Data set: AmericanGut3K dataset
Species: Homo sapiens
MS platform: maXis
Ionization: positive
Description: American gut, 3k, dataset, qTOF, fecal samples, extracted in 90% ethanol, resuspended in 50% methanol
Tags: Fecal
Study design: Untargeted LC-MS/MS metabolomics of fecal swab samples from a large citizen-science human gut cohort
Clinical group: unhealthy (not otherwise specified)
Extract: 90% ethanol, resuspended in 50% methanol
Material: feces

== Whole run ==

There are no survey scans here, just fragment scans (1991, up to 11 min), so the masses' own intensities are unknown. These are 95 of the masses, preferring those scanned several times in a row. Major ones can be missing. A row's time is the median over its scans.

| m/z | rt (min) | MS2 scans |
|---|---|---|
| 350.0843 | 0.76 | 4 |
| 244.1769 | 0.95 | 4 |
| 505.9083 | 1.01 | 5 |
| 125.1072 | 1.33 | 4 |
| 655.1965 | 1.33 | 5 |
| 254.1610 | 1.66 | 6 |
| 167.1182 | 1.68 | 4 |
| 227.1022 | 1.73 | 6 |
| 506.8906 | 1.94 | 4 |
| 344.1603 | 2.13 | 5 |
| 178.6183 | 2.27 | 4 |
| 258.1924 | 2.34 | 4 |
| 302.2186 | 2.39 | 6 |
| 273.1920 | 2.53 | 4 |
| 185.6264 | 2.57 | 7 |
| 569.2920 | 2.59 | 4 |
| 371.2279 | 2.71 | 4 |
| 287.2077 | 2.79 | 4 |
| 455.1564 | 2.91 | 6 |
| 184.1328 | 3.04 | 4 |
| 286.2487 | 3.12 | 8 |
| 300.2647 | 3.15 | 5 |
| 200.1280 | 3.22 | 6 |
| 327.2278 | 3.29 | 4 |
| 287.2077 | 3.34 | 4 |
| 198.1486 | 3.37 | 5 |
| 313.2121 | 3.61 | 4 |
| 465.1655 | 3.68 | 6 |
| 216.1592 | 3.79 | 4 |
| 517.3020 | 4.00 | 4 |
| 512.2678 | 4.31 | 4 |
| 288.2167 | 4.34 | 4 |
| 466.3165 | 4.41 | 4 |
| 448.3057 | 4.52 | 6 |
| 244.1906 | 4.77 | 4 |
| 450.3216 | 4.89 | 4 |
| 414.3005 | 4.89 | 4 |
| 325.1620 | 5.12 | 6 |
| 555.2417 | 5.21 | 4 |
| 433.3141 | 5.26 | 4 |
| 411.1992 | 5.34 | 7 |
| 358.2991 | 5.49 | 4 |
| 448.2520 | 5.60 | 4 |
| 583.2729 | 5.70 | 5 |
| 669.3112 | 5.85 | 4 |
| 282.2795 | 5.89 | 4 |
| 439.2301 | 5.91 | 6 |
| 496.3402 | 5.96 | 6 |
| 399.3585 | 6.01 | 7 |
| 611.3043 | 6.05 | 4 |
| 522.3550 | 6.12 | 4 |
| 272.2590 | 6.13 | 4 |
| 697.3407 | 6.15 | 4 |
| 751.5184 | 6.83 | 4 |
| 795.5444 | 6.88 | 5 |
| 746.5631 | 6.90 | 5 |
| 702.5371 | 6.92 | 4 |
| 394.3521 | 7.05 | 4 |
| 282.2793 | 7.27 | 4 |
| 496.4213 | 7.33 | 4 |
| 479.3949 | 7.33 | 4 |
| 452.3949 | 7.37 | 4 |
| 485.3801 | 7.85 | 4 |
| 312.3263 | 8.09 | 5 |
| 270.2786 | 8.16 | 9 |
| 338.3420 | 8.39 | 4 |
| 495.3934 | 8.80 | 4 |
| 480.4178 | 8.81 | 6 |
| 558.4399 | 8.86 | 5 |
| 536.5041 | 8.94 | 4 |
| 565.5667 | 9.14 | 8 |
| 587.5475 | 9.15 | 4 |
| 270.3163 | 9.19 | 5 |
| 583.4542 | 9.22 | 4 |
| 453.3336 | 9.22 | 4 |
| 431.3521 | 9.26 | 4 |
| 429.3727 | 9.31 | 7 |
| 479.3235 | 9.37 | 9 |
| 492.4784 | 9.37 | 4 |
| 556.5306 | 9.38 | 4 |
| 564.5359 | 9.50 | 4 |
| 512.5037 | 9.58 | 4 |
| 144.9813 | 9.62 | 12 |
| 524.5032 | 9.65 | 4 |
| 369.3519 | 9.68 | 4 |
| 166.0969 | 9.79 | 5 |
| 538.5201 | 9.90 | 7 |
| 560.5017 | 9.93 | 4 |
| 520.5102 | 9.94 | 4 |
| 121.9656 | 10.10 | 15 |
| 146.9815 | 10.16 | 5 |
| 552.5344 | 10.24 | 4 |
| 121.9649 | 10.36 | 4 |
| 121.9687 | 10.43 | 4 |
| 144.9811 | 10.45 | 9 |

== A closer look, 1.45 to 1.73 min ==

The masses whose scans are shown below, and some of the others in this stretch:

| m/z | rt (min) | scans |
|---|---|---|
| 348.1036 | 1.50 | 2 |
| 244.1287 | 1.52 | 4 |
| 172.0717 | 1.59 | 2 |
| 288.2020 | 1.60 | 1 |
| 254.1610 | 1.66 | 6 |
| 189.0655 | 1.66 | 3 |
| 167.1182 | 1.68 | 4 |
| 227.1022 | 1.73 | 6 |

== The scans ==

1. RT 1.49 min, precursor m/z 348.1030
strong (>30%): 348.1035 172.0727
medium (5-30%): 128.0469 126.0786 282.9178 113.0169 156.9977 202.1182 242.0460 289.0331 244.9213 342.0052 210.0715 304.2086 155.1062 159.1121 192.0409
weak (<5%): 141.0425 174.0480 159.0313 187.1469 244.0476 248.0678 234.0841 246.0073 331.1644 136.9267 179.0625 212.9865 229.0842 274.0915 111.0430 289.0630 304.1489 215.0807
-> [M+H]+ of C12H17N3O9; a weak lead is Cc1ncc([N+](=O)[O-])n1CCOC1OC(C(=O)O)C(O)C(O)C1O or something close to it. Estimated probability 0.68.
Fragment ions: m/z 111.0430 C6H7O2+ | m/z 141.0425 C6H7NO3+• | m/z 155.1062 C9H15O2+ | m/z 159.0313 C9H5NO2+• | m/z 159.1121 C7H15N2O2+ | m/z 192.0409 C10H8O4+• | m/z 202.1182 C8H16N3O3+ | m/z 210.0715 C5H12N3O6+ | m/z 274.0915 C11H16NO7+ (CH2N2O2 lost) | m/z 348.1035 C12H18N3O9+ (precursor)

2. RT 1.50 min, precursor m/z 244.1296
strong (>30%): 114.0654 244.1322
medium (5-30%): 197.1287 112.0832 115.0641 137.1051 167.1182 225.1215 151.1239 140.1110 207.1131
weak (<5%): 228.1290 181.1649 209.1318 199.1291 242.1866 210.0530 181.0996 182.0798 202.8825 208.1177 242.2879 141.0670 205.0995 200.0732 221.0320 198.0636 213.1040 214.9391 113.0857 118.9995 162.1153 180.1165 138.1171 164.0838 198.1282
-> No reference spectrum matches. No formula scored well. By mass alone: 167.1182 C9H15N2O+, 114.0654 C4H8N3O+.

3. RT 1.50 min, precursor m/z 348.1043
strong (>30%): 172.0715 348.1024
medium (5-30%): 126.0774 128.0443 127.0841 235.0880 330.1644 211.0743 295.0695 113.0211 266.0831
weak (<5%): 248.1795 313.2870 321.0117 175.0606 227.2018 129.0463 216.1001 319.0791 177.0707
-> [M+H]+ of C12H17N3O9; a weak lead is Cc1ncc([N+](=O)[O-])n1CCOC1OC(C(=O)O)C(O)C(O)C1O or something close to it. Estimated probability 0.66.
Fragment ions: m/z 128.0443 C4H6N3O2+ | m/z 172.0715 C6H10N3O3+ | m/z 348.1024 C12H18N3O9+ (precursor)

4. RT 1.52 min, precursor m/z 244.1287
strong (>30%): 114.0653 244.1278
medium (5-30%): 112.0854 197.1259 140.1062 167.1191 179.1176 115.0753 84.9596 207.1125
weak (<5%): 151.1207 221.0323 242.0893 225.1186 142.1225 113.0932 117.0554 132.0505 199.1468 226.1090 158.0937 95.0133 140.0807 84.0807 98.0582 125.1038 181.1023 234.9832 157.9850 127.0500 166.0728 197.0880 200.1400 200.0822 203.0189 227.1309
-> Tentative composition C10H18N3O4+. Another ion of the same compound would help confirm this. Estimated probability 0.61.
Fragment ions: m/z 114.0653 C4H8N3O+ | m/z 115.0753 C6H11O2+ | m/z 140.1062 C8H14NO+ | m/z 244.1278 C10H18N3O4+ (precursor)

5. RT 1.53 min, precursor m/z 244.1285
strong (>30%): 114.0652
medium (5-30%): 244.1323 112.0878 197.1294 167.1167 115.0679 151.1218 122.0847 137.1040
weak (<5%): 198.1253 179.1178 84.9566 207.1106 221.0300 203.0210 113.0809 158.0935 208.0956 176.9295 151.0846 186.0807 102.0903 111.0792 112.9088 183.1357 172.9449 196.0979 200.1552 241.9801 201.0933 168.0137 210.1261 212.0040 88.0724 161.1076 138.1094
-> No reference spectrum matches. Tentative formulas, best first: C10H18N3O4+ 0.46. By mass alone: 114.0652 C4H8N3O+.

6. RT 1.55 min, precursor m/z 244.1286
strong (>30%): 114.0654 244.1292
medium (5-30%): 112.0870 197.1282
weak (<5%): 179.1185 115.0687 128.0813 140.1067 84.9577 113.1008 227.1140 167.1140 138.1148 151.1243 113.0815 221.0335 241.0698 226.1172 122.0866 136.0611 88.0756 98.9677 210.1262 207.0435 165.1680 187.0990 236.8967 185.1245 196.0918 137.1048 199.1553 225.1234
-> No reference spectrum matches. Tentative formulas, best first: C10H18N3O4+ 0.90. If right, neutral C10H17N3O4, [M+H]+. If C10H18N3O4+: peaks explained: 114.0654 C4H8N3O+, 112.0870 C5H10N3+. Neutral losses: C5H8O4 to 112.0870.

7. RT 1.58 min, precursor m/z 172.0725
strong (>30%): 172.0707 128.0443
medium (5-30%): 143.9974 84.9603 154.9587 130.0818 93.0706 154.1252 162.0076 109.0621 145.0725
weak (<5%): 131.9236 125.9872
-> [M+H]+ of C6H9N3O3: Metronidazole, Cc1ncc([N+](=O)[O-])n1CCO.

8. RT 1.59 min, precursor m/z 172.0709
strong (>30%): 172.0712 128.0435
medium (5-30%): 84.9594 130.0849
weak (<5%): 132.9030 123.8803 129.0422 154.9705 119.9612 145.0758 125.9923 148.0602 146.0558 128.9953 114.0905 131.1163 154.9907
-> Tentative composition C6H10N3O3+.

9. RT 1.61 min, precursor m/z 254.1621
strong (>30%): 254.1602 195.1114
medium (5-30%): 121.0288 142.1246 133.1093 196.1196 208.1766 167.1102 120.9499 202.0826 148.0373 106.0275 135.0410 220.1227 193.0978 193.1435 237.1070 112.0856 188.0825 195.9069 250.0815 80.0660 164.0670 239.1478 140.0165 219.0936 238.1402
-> Tentative composition C11H20N5O2+. A better scan would help confirm this. Estimated probability 0.70.
Fragment ions: m/z 112.0856 C5H10N3+ | m/z 121.0288 C7H5O2+ | m/z 193.1435 C10H17N4+ (CH3NO2 lost) | m/z 195.1114 C10H15N2O2+ (CH5N3 lost) | m/z 254.1602 C11H20N5O2+ (precursor)
Possible structures for C11H19N5O2 [M+H]+ (probability): Verpacamide A, NC(N)=NCCCC1NC(=O)C2CCCN2C1=O: 0.43 | not listed: 0.57

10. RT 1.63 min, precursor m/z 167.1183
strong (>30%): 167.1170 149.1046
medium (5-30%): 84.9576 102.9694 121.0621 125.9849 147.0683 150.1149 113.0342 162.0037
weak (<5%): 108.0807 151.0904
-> Tentative composition C9H15N2O+. A better scan would help confirm this.

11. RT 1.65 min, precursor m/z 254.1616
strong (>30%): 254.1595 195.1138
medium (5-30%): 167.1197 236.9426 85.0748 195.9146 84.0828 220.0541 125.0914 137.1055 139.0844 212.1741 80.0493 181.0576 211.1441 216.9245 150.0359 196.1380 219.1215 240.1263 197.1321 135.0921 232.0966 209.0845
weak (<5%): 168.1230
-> The ion is C11H20N5O2+. A better scan would help confirm this.

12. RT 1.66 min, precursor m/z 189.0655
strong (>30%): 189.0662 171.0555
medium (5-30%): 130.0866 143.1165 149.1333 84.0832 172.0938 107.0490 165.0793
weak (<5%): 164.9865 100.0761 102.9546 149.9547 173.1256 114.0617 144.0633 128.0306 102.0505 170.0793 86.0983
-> Likely formula C10H8N2O2 ([M+H]+, ion C10H9N2O2+). Estimated probability 0.70.
Fragment ions: m/z 107.0490 C7H7O+ (C3H2N2O lost) | m/z 171.0555 C10H7N2O+ (H2O lost) | m/z 189.0662 C10H9N2O2+ (precursor)
Possible structures for C10H8N2O2 [M+H]+ (probability): 5-aminoisoquinoline-6-carboxylic acid, Nc1c(C(=O)O)ccc2cnccc12: 0.16 | not listed: 0.84

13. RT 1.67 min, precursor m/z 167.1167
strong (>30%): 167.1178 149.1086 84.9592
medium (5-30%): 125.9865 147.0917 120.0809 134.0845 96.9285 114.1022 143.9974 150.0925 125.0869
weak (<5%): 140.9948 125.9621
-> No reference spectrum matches. No formula scored well. By mass alone: 120.0809 C8H10N+. Commonly read as 120.0809 (phenylalanine immonium), though other structures fit.

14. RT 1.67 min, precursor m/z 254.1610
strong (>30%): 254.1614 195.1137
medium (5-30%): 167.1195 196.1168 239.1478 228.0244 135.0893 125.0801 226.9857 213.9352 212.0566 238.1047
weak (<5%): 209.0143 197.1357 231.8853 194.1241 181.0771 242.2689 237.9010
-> The ion is C11H20N5O2+. A better scan would help confirm this.

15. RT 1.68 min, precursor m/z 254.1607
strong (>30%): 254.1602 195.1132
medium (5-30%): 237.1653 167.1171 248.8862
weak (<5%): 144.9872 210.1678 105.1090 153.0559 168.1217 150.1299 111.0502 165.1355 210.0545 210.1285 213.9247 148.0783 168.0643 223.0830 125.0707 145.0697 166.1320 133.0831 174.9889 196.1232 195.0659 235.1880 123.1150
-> [M+H]+ of C11H19N5O2; a weak lead is Verpacamide A, NC(N)=NCCCC1NC(=O)C2CCCN2C1=O or something close to it. Estimated probability 0.62. Class: Carboxylic acids and derivatives. A better scan would help confirm this.
Fragment ions: m/z 125.0707 C6H9N2O+ | m/z 167.1171 C9H15N2O+ (C2H5N3O lost) | m/z 195.1132 C10H15N2O2+ (CH5N3 lost) | m/z 254.1602 C11H20N5O2+ (precursor)

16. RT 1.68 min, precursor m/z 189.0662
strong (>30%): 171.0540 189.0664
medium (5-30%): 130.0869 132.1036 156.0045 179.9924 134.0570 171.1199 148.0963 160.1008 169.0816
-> Tentative composition C10H9N2O2+. A better scan would help confirm this. Estimated probability 0.69.
Fragment ions: m/z 171.0540 C10H7N2O+ (H2O lost) | m/z 189.0664 C10H9N2O2+ (precursor)
Possible structures for C10H8N2O2 [M+H]+ (probability): 5-aminoisoquinoline-6-carboxylic acid, Nc1c(C(=O)O)ccc2cnccc12: 0.10 | not listed: 0.90

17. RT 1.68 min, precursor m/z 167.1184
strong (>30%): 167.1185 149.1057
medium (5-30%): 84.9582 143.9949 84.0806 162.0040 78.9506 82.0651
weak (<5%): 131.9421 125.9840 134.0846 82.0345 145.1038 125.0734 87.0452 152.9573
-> Tentative composition C9H15N2O+. A better scan would help confirm this.

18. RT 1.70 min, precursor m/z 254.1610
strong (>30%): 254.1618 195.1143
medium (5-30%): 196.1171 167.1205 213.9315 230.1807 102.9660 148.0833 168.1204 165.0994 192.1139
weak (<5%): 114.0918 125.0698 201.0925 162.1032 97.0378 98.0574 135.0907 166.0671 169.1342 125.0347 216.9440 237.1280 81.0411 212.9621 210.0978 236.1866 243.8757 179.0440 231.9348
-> The ion is C11H20N5O2+. A better scan would help confirm this.

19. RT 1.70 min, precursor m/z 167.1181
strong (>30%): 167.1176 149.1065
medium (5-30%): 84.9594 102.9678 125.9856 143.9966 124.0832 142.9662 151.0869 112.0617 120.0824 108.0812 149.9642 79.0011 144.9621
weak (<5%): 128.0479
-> Likely formula C9H14N2O ([M+H]+, ion C9H15N2O+). Estimated probability 0.79.
Fragment ions: m/z 108.0812 C7H10N+ (C2H5NO lost) | m/z 149.1065 C9H13N2+ (H2O lost) | m/z 151.0869 C8H11N2O+ (CH4 lost) | m/z 167.1176 C9H15N2O+ (precursor)

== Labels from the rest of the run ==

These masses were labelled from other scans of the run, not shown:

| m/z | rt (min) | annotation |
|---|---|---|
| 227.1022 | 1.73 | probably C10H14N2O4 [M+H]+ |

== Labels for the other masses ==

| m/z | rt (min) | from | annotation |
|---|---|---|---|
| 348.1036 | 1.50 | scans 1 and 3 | tentatively Cc1ncc([N+](=O)[O-])n1CCOC1OC(C(=O)O)C(O)C(O)C1O or an isomer, C12H17N3O9 [M+H]+ |
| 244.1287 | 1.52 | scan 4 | tentatively C10H18N3O4+ |
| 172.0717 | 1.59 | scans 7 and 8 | likely Metronidazole, C6H9N3O3 [M+H]+ |
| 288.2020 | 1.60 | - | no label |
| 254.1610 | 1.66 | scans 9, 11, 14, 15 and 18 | tentatively Verpacamide A or an isomer, C11H19N5O2 [M+H]+ |
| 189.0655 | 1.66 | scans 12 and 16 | probably C10H8N2O2 [M+H]+ |
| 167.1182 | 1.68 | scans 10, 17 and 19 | probably C9H14N2O [M+H]+ |